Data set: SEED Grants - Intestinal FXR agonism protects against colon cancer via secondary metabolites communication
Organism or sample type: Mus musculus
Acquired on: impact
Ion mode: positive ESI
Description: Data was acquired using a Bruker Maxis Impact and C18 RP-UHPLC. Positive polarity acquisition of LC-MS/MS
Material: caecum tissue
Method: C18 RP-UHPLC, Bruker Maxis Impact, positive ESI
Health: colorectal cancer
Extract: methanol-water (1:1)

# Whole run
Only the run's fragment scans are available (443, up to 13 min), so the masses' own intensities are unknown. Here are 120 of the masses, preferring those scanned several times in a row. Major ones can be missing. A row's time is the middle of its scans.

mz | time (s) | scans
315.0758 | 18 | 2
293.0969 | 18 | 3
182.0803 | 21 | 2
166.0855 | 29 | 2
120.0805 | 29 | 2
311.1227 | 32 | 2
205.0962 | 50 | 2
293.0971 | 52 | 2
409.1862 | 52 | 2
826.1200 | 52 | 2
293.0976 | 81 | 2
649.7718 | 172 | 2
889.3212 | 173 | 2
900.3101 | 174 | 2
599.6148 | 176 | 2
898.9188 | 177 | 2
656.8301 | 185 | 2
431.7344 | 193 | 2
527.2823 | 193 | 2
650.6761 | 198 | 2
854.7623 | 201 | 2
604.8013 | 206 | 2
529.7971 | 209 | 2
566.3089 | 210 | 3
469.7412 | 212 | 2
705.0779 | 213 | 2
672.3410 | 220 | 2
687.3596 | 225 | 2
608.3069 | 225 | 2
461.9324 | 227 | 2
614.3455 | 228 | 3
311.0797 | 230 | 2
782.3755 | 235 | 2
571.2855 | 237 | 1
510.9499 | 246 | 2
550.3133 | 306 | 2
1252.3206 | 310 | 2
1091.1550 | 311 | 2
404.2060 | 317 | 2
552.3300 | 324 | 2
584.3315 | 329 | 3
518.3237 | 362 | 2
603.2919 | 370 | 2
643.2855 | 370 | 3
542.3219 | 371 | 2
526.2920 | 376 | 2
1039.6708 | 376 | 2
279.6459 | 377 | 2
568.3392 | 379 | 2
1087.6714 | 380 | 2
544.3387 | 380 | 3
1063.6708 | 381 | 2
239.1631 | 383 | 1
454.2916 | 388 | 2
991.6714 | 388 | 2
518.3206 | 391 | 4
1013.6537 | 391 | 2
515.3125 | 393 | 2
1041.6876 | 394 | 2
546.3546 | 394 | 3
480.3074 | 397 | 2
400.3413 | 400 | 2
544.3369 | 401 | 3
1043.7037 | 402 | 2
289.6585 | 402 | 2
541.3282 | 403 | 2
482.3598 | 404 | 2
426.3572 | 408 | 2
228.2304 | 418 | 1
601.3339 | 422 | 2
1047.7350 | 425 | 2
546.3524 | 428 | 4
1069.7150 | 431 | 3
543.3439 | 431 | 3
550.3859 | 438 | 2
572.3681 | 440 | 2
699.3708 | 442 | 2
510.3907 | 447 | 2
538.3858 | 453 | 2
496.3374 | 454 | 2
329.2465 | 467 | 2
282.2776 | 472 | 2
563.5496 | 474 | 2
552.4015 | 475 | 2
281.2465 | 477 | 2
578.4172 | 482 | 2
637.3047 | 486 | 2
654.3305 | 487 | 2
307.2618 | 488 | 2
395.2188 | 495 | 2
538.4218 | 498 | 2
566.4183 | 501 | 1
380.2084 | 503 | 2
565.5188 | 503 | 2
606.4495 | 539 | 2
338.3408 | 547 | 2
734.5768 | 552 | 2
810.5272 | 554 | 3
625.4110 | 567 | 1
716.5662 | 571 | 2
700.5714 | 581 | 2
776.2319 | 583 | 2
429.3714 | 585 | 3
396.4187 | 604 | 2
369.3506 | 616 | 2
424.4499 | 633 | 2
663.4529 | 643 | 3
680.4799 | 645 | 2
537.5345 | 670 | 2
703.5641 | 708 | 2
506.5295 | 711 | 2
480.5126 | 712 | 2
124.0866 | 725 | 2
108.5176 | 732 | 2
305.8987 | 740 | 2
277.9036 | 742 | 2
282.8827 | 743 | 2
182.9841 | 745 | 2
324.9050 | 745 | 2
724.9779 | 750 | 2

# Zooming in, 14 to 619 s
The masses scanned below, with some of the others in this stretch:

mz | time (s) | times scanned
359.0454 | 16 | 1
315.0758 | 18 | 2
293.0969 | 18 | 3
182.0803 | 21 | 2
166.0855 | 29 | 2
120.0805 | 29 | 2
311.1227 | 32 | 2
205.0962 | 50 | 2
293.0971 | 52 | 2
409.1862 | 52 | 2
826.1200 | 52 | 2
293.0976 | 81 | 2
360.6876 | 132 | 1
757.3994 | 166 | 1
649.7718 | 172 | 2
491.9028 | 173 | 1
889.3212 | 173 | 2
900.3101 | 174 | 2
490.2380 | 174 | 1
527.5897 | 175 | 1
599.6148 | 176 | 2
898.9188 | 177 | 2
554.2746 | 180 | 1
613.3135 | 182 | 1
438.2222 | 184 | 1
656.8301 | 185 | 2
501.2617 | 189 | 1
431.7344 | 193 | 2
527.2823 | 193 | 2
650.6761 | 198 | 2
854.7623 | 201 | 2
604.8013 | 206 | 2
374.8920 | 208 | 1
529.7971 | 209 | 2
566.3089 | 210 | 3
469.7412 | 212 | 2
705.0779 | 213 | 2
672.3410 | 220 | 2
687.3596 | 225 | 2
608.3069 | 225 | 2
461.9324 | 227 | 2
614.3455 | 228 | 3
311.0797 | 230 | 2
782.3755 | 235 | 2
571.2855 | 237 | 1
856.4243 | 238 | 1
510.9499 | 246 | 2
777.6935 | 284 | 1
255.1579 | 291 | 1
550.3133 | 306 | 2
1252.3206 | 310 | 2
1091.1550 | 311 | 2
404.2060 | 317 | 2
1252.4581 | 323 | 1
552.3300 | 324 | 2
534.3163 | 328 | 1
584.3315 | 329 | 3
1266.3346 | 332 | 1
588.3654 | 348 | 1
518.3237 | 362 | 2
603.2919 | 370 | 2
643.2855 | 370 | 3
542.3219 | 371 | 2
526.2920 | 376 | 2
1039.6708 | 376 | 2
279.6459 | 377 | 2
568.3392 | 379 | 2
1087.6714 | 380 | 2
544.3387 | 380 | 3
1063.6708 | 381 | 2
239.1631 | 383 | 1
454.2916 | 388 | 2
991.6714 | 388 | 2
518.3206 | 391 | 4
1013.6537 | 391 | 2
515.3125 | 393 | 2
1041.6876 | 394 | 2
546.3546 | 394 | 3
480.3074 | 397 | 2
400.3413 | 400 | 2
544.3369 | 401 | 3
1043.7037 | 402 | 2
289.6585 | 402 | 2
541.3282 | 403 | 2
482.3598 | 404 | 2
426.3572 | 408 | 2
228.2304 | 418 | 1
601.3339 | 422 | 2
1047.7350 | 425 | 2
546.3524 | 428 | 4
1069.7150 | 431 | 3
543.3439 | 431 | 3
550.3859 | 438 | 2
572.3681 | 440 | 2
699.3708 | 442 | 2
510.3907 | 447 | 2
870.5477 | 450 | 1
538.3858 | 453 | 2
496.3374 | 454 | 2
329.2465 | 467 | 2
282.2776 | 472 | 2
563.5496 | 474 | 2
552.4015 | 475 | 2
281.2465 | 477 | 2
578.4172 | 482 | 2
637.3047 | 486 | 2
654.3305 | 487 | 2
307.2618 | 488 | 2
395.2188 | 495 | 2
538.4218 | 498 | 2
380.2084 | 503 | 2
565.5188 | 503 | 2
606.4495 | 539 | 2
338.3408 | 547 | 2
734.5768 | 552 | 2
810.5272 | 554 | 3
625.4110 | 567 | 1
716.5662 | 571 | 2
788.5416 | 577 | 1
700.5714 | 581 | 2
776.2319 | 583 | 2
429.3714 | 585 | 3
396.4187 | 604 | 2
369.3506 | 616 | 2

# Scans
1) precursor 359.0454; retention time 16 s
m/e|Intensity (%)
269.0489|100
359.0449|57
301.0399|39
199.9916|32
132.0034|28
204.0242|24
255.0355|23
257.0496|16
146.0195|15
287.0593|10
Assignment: Best ion formula, uncertain: C10H8N8NaO6+. Another ion of the same compound would help confirm this. (p = 0.52).
Peak formulas, by exact mass:
  146.0195 C3H4N3O4+
  199.9916 C3H3N3NaO6+
  269.0489 C8H6N8NaO2+ (loss of C2H2O4)
  287.0593 C8H8N8NaO3+ (loss of C2O3)
  301.0399 C8H6N8NaO4+ (loss of C2H2O2)
  359.0449 precursor

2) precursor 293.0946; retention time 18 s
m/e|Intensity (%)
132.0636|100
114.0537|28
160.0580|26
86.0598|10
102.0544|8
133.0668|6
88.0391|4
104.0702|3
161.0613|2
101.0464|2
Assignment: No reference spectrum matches. Formula: undetermined. Fragments with one fitting formula: 102.0544 C4H8NO2+, 86.0598 C4H8NO+.

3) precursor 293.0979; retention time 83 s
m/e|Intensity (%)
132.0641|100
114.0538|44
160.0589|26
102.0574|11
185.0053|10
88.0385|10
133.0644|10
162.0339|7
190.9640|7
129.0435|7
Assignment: Best ion formula, uncertain: C10H17N2O8+. A better scan would help confirm this.

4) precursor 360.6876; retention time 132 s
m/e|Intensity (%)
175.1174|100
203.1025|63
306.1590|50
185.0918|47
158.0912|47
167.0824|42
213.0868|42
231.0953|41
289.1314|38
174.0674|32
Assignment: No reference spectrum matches. Formula: undetermined. Fragments with one fitting formula: 158.0912 C6H12N3O2+.

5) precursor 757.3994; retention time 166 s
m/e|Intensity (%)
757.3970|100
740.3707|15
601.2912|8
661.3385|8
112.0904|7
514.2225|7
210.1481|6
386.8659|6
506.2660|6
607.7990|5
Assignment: [M+H]+ of C35H52N10O9; a weak lead is [des-Phe(8), des-Arg(9)]-bradykinin, N=C(N)NCCCC(N)C(=O)N1CCCC1C(=O)N1CCCC1C(=O)NCC(=O)NC(Cc1ccccc1)C(=O)NC(CO)C(=O)N1CCCC1C(=O)O or something close to it. A better scan would help confirm this. (p = 0.64).
Peak formulas, by exact mass:
  210.1481 C12H20NO2+
  661.3385 C29H45N10O8+ (loss of C6H8O)
  740.3707 C35H50N9O9+ (loss of NH3)
  757.3970 precursor

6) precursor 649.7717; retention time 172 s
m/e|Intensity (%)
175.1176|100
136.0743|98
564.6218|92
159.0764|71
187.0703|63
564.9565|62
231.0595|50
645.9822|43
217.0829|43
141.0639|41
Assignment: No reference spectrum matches. Formula: undetermined. Fragments with one fitting formula: 159.0764 C6H11N2O3+.

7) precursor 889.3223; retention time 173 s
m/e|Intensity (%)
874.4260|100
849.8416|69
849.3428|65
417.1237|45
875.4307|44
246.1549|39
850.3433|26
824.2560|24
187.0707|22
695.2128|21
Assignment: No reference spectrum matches. Formula: undetermined.

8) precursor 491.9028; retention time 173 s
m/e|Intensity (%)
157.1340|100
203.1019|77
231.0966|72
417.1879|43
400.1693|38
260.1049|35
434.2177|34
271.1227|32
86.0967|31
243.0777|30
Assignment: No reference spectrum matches. Formula: undetermined. Fragments with one fitting formula: 86.0967 C5H12N+.

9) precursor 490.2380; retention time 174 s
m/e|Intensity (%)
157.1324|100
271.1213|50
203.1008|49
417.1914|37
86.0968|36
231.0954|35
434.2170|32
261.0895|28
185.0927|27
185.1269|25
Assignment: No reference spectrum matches. Formula: undetermined. Fragments with one fitting formula: 86.0968 C5H12N+.

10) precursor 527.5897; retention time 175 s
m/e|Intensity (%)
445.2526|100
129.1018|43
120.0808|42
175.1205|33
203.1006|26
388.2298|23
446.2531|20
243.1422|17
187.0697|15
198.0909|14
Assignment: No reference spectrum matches. Formula: undetermined. Fragments with one fitting formula: 129.1018 C6H13N2O+, 120.0808 C8H10N+.

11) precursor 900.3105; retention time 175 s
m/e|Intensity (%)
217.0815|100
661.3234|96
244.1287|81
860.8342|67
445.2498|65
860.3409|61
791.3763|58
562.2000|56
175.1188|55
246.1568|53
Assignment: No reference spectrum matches. Formula: undetermined.

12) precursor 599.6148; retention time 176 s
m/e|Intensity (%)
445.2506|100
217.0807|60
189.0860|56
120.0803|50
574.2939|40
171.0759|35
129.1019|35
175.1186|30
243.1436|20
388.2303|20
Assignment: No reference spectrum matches. Formula: undetermined. Fragments with one fitting formula: 171.0759 C7H11N2O3+, 129.1019 C6H13N2O+, 120.0803 C8H10N+.

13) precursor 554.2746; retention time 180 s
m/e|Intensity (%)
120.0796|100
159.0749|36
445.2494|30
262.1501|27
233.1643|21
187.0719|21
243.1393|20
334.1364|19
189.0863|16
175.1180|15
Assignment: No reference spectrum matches. Formula: undetermined.

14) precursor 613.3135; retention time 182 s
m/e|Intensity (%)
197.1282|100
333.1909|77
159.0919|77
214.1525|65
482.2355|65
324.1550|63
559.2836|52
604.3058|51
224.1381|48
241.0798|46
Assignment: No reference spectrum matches. Formula: undetermined. Mass differences fit 3 H2O to 559.2836.

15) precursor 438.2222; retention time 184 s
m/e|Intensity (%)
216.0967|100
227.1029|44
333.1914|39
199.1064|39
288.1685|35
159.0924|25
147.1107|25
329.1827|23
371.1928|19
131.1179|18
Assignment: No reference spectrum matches. Formula: undetermined. Fragments with one fitting formula: 131.1179 C6H15N2O+.

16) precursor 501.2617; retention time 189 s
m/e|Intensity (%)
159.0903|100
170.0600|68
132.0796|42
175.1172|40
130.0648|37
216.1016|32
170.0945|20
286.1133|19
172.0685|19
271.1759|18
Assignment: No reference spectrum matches. Formula: undetermined. Fragments with one fitting formula: 130.0648 C9H8N+.

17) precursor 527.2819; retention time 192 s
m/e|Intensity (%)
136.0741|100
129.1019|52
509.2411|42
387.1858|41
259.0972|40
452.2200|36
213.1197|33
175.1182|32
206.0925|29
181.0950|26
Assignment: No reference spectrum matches. Formula: undetermined. Fragments with one fitting formula: 129.1019 C6H13N2O+.

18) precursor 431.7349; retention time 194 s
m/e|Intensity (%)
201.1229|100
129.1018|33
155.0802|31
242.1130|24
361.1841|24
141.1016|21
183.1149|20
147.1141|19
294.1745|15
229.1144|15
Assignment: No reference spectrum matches. Formula: undetermined. Fragments with one fitting formula: 129.1018 C6H13N2O+.

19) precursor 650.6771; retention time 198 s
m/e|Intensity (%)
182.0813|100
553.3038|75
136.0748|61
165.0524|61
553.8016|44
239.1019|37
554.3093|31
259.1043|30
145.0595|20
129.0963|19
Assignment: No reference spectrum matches. Formula: undetermined.

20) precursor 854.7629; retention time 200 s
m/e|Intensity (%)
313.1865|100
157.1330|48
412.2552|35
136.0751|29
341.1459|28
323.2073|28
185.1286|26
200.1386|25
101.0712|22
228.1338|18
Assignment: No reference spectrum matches. Formula: undetermined. Fragments with one fitting formula: 157.1330 C8H17N2O+, 101.0712 C4H9N2O+.

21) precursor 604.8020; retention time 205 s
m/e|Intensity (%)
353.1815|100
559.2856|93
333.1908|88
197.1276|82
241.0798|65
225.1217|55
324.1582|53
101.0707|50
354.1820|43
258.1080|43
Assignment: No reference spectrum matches. Formula: undetermined. Fragments with one fitting formula: 101.0707 C4H9N2O+.

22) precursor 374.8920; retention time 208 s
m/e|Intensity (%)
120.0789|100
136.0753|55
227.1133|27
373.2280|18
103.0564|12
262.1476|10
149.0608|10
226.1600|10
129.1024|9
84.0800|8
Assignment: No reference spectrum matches. Formula: undetermined. Fragments with one fitting formula: 136.0753 C8H10NO+, 129.1024 C6H13N2O+, 84.0800 C5H10N+.

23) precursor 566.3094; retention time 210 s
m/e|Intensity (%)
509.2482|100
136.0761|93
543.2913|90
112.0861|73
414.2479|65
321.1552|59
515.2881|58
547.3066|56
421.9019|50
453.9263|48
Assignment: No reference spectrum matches. Formula: undetermined. Fragments with one fitting formula: 136.0761 C8H10NO+, 112.0861 C5H10N3+.

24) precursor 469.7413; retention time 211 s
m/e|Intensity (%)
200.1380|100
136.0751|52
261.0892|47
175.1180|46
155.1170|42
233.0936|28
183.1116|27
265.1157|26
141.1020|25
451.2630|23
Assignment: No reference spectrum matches. Formula: undetermined. Fragments with one fitting formula: 141.1020 C7H13N2O+.

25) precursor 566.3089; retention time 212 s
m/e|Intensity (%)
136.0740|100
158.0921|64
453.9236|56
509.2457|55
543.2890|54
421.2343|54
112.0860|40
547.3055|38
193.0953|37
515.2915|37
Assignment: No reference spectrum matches. Formula: undetermined. Fragments with one fitting formula: 158.0921 C6H12N3O2+, 112.0860 C5H10N3+.

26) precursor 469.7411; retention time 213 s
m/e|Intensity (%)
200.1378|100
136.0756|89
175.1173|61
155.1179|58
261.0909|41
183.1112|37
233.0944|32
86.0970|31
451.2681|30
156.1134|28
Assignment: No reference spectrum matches. Formula: undetermined. Fragments with one fitting formula: 155.1179 C8H15N2O+, 136.0756 C8H10NO+.

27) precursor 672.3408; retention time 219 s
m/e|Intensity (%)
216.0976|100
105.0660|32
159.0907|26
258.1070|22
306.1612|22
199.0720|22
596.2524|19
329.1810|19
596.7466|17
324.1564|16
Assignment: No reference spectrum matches. Formula: undetermined. Fragments with one fitting formula: 159.0907 C10H11N2+, 105.0660 C3H9N2O2+.

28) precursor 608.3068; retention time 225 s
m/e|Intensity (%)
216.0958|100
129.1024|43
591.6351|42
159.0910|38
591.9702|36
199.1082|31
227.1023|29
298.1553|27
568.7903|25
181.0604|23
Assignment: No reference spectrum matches. Formula: undetermined. Fragments with one fitting formula: 159.0910 C10H11N2+, 129.1024 C6H13N2O+.

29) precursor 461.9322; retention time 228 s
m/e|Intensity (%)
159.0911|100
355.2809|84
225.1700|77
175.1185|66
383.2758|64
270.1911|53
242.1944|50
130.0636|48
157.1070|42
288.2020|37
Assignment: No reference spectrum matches. Formula: undetermined. Fragments with one fitting formula: 159.0911 C10H11N2+.

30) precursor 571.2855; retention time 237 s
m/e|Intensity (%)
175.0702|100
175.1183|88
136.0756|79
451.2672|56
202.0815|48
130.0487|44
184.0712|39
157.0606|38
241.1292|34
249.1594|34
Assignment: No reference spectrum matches. Formula: undetermined. Fragments with one fitting formula: 157.0606 C6H9N2O3+, 136.0756 C8H10NO+.

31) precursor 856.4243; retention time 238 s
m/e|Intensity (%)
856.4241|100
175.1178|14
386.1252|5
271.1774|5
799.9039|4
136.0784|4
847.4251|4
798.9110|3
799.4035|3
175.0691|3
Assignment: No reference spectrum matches. Formula: undetermined.

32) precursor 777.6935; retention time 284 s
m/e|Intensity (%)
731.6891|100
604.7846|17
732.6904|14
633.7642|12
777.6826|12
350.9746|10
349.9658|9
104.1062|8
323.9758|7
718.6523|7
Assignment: Ion formula C47H94NaO6+; adduct and structure open. A better scan would help confirm this. (p = 0.90).
Peak formulas, by exact mass:
  731.6891 C46H92NaO4+ (loss of CH2O2)

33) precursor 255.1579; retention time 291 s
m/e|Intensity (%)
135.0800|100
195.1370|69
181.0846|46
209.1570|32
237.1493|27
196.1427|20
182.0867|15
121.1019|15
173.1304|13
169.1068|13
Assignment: Best ion formula, uncertain: C14H23O4+. (p = 0.80).
Peak formulas, by exact mass:
  135.0800 C9H11O+
  181.0846 C10H13O3+ (loss of C4H10O)
  195.1370 C12H19O2+ (loss of C2H4O2)

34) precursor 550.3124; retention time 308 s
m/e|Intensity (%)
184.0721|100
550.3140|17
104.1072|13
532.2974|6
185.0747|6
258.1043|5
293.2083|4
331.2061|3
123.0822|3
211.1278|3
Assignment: Best ion formula, uncertain: C26H49NO9P+. A better scan would help confirm this. (p = 0.78).
Peak formulas, by exact mass:
  104.1072 C5H14NO+
  184.0721 C5H15NO4P+
  550.3140 precursor

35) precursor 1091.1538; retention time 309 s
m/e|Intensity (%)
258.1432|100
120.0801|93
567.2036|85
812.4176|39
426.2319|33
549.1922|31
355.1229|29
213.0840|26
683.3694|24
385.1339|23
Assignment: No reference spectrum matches. Formula: undetermined. Fragments with one fitting formula: 120.0801 C8H10N+.

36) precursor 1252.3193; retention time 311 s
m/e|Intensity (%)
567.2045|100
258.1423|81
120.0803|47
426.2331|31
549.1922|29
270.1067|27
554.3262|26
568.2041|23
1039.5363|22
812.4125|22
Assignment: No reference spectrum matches. Formula: undetermined. Fragments with one fitting formula: 120.0803 C8H10N+.

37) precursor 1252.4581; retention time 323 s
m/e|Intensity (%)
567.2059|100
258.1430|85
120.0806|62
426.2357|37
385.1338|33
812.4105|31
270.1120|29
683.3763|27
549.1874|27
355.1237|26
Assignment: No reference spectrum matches. Formula: undetermined. Fragments with one fitting formula: 120.0806 C8H10N+.

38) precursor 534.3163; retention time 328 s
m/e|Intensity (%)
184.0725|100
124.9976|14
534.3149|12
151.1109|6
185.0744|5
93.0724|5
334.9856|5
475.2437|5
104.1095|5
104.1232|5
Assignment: Tentatively the lipid PC 18:2 (C26H48NO8P, [M+H]+). A better scan would help confirm this. (p = 0.56).
Peak formulas, by exact mass:
  151.1109 C10H15O+
  184.0725 C5H15NO4P+
  475.2437 C23H40O8P+ (loss of C3H9N)
  534.3149 precursor

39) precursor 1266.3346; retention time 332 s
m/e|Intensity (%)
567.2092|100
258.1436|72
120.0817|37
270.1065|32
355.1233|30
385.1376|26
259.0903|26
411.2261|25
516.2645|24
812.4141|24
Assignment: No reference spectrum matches. Formula: undetermined.

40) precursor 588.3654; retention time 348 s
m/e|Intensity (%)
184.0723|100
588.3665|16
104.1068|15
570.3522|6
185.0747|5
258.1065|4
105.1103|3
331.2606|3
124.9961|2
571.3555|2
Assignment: Probably PC 22:3, C30H54NO8P, as [M+H]+. (p = 0.76).
Peak formulas, by exact mass:
  104.1068 C5H14NO+
  184.0723 C5H15NO4P+
  570.3522 C30H53NO7P+ (loss of H2O)
  588.3665 precursor

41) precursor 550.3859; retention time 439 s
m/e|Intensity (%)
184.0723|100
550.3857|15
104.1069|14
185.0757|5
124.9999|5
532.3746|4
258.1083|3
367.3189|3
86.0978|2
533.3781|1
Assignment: LPC 20:1, C28H56NO7P, [M+H]+; lysophosphatidylcholine by its class-specific fragments. Double-bond position and branching are not determined.
Peak formulas, by exact mass:
  104.1069 C5H14NO+
  124.9999 C2H6O4P+
  184.0723 C5H15NO4P+
  532.3746 C28H55NO6P+ (loss of H2O)
  550.3857 precursor

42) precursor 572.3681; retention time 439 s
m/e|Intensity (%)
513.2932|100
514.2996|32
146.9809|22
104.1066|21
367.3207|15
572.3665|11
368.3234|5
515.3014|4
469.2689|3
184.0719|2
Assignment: Comes out with scan 41, and together they fit one molecule, C28H56NO7P, as [M+H]+ there and [M+Na]+ here. The ion is then C28H56NNaO7P+.
Peak formulas, by exact mass:
  104.1066 C5H14NO+
  146.9809 C2H5NaO4P+
  367.3207 C23H43O3+
  513.2932 C25H47NaO7P+ (loss of C3H9N)
  572.3665 precursor

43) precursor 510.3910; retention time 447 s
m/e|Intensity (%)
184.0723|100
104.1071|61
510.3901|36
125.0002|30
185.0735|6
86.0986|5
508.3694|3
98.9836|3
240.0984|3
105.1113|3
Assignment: Lipid LPC O-18:0 (C26H56NO6P, [M+H]+), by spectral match. The spectrum gives chain length, not branching or attachment site.
Peak formulas, by exact mass:
  104.1071 C5H14NO+
  125.0002 C2H6O4P+
  184.0723 C5H15NO4P+
  510.3901 precursor

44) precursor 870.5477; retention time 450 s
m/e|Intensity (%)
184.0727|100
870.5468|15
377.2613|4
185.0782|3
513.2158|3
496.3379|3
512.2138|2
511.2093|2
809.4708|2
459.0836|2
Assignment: Ion formula C46H81NO12P+; adduct and structure open. (p = 0.94).
Peak formulas, by exact mass:
  184.0727 C5H15NO4P+
  870.5468 precursor

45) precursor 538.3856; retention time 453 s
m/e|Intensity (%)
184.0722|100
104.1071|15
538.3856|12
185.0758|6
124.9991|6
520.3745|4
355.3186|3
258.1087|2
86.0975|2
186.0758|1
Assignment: Level 3: LPC 19:0 | C27H56NO7P | [M+H]+. The spectrum gives chain length, not branching or attachment site.
Peak formulas, by exact mass:
  104.1071 C5H14NO+
  124.9991 C2H6O4P+
  184.0722 C5H15NO4P+
  520.3745 C27H55NO6P+ (loss of H2O)
  538.3856 precursor

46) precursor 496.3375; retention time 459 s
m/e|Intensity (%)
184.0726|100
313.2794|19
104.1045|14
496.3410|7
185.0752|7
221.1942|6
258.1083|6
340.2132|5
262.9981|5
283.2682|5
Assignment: Ion formula C24H51NO7P+; adduct and structure open. (p = 0.99).
Peak formulas, by exact mass:
  184.0726 C5H15NO4P+
  258.1083 C8H21NO6P+
  496.3410 precursor

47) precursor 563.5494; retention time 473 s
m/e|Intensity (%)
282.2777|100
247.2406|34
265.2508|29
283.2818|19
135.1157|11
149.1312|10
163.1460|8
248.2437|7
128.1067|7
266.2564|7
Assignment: Ion formula C36H71N2O2+; adduct and structure open. (p = 1.00).
Peak formulas, by exact mass:
  128.1067 C7H14NO+
  135.1157 C10H15+
  149.1312 C11H17+
  247.2406 C18H31+
  265.2508 C18H33O+
  282.2777 C18H36NO+

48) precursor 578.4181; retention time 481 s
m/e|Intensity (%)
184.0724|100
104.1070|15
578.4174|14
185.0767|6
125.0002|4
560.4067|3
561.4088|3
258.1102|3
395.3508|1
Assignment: LPC 22:1, C30H60NO7P, [M+H]+; lysophosphatidylcholine by its class-specific fragments.
Peak formulas, by exact mass:
  104.1070 C5H14NO+
  125.0002 C2H6O4P+
  184.0724 C5H15NO4P+
  578.4174 precursor

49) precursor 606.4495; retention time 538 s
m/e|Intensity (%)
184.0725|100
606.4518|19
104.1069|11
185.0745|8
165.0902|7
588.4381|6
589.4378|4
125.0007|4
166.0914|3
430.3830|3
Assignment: Level 3: LPC 24:1 | C32H64NO7P | [M+H]+.
Peak formulas, by exact mass:
  104.1069 C5H14NO+
  165.0902 C10H13O2+
  184.0725 C5H15NO4P+
  588.4381 C32H63NO6P+ (loss of H2O)
  606.4518 precursor

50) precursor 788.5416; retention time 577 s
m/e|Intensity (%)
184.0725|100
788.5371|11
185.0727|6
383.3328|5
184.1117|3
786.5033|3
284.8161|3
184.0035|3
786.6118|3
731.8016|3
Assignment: Ion formula C42H79NO10P+; adduct and structure open. (p = 0.97).
Peak formulas, by exact mass:
  184.0725 C5H15NO4P+
  788.5371 precursor

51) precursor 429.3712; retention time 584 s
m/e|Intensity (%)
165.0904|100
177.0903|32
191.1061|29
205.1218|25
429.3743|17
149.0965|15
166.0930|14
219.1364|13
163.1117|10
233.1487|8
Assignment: Ion formula C29H49O2+; adduct and structure open. (p = 0.98).
Candidates for C29H48O2 [M+H]+, with the chance of each:
  Cc1c(C)c2c(c(C)c1O)CCC(C)(C=CCC(C)CCCC(C)CCCC(C)C)O2 26%
  other 74%
Peak formulas, by exact mass:
  149.0965 C10H13O+
  163.1117 C11H15O+
  165.0904 C10H13O2+
  177.0903 C11H13O2+
  191.1061 C12H15O2+
  205.1218 C13H17O2+
  219.1364 C14H19O2+
  429.3743 precursor

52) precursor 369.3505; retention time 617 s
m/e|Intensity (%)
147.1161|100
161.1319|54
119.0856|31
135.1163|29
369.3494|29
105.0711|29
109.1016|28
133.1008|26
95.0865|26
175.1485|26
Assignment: Ion formula C27H45+; adduct and structure open. (p = 1.00).
Peak formulas, by exact mass:
  109.1016 C8H13+
  119.0856 C9H11+
  133.1008 C10H13+
  135.1163 C10H15+
  147.1161 C11H15+
  161.1319 C12H17+
  175.1485 C13H19+
  369.3494 precursor

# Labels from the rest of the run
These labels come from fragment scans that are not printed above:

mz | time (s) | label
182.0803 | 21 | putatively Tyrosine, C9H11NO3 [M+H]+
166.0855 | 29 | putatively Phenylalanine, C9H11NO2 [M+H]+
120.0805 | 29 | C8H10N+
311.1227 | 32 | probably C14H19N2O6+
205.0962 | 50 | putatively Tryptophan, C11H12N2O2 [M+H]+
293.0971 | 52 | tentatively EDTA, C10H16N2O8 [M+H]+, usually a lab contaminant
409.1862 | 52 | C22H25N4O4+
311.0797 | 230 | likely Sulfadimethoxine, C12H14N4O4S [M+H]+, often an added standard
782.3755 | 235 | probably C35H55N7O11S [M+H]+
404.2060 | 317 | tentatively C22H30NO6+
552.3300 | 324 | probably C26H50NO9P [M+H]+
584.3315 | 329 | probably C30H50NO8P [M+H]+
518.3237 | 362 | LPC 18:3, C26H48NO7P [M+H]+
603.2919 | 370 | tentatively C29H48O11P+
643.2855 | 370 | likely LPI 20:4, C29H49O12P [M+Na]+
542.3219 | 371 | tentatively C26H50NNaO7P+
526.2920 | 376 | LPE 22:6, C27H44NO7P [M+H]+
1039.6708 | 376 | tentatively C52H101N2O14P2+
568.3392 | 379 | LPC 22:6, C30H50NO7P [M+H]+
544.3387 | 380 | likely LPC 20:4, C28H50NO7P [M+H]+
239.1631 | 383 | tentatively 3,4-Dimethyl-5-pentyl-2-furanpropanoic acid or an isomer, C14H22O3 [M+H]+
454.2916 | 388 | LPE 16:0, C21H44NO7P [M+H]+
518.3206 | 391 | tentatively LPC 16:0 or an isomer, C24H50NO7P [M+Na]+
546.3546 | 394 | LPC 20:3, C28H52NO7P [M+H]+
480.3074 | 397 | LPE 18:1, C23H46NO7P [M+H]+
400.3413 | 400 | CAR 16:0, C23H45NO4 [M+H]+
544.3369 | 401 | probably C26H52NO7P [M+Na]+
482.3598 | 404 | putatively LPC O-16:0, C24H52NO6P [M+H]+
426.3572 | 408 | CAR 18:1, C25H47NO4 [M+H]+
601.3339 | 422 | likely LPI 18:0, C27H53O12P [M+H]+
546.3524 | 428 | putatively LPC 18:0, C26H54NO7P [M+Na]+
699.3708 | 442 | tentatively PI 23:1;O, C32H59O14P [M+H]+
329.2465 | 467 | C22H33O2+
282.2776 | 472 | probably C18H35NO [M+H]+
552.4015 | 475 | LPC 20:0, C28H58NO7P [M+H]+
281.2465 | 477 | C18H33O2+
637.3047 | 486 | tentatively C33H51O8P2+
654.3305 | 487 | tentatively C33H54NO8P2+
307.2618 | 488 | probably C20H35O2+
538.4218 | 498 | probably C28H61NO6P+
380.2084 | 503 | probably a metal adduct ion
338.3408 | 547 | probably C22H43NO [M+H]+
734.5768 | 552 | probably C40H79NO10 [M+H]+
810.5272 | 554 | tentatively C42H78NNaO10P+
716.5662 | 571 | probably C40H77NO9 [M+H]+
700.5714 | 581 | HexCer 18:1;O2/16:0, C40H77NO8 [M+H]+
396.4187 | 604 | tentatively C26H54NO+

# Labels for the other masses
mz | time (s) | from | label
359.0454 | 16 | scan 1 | tentatively C10H8N8NaO6+
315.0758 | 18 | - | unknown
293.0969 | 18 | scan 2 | unknown
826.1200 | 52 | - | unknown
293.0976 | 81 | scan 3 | tentatively C10H17N2O8+
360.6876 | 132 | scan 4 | unknown
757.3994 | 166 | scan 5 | tentatively [des-Phe(8), des-Arg(9)]-bradykinin or an isomer, C35H52N10O9 [M+H]+
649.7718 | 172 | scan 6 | unknown
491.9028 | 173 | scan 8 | unknown
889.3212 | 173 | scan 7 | unknown
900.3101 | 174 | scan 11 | unknown
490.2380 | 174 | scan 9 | unknown
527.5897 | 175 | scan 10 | unknown
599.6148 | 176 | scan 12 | unknown
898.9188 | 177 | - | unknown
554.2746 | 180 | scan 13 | unknown
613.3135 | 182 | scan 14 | unknown
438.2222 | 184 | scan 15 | unknown
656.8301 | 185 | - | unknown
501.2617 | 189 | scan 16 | unknown
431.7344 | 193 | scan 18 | unknown
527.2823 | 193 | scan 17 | unknown
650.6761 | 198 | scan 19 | unknown
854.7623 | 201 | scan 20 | unknown
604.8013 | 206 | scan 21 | unknown
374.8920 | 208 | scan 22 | unknown
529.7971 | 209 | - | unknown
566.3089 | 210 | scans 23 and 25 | unknown
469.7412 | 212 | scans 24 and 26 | unknown
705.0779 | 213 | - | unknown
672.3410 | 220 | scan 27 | unknown
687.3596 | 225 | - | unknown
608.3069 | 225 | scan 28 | unknown
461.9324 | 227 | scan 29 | unknown
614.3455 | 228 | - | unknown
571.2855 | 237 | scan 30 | unknown
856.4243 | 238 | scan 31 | unknown
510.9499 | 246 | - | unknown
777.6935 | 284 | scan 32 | probably C47H94NaO6+
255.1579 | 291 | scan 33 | tentatively C14H23O4+
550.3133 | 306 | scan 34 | tentatively C26H49NO9P+
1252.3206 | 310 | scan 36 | unknown
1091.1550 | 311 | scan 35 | unknown
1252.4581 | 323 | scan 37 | unknown
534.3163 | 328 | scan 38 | tentatively PC 18:2, C26H48NO8P [M+H]+
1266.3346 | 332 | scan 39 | unknown
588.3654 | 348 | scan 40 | likely PC 22:3, C30H54NO8P [M+H]+
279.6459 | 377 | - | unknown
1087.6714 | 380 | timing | probably [2M+H]+ of the molecule that gives 544.3387 (likely LPC 20:4)
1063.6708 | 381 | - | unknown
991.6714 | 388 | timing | probably [2M+H]+ of the molecule that gives 518.3206 (tentatively LPC 16:0 or an isomer)
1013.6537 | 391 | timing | probably [2M+Na]+ of the molecule that gives 518.3206 (tentatively LPC 16:0 or an isomer)
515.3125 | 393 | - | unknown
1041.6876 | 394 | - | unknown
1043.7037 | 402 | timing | probably [2M+H]+ of the molecule that gives 544.3369 (C26H52NO7P)
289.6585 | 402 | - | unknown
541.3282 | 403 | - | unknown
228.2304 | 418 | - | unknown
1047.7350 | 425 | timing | probably [2M+H]+ of the molecule that gives 546.3524 (putatively LPC 18:0)
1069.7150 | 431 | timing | probably [2M+Na]+ of the molecule that gives 546.3524 (putatively LPC 18:0)
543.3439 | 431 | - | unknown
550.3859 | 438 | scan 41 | LPC 20:1, C28H56NO7P [M+H]+
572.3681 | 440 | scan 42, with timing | probably [M+Na]+ of the molecule that gives 550.3859 (LPC 20:1)
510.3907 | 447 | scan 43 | putatively LPC O-18:0, C26H56NO6P [M+H]+
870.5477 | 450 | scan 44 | C46H81NO12P+
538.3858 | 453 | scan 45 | LPC 19:0, C27H56NO7P [M+H]+
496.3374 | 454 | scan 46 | C24H51NO7P+
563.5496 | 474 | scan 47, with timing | probably [2M+H]+ of the molecule that gives 282.2776 (C18H35NO)
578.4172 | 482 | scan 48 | LPC 22:1, C30H60NO7P [M+H]+
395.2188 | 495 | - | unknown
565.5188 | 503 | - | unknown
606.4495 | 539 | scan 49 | LPC 24:1, C32H64NO7P [M+H]+
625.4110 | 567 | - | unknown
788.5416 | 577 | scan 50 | C42H79NO10P+
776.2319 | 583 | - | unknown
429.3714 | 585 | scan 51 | C29H49O2+
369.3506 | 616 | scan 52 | C27H45+

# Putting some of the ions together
- At 380 s, 2 masses probably come from one molecule, likely LPC 20:4 (C28H50NO7P): 544.3387 [M+H]+ and 1087.6714 [2M+H]+.
- At 391 s, 3 masses probably come from one molecule, tentatively LPC 16:0 or an isomer (C24H50NO7P): 518.3206 [M+Na]+, 991.6714 [2M+H]+ and 1013.6537 [2M+Na]+.
- At 401 s, 2 masses probably come from one molecule, C26H52NO7P: 544.3369 [M+Na]+ and 1043.7037 [2M+H]+.
- At 428 s, 3 masses probably come from one molecule, putatively LPC 18:0 (C26H54NO7P): 546.3524 [M+Na]+, 1047.7350 [2M+H]+ and 1069.7150 [2M+Na]+.
- At 438 s, 2 masses probably come from one molecule, LPC 20:1 (C28H56NO7P): 550.3859 [M+H]+ and 572.3681 [M+Na]+.
- At 472 s, 2 masses probably come from one molecule, C18H35NO: 282.2776 [M+H]+ and 563.5496 [2M+H]+.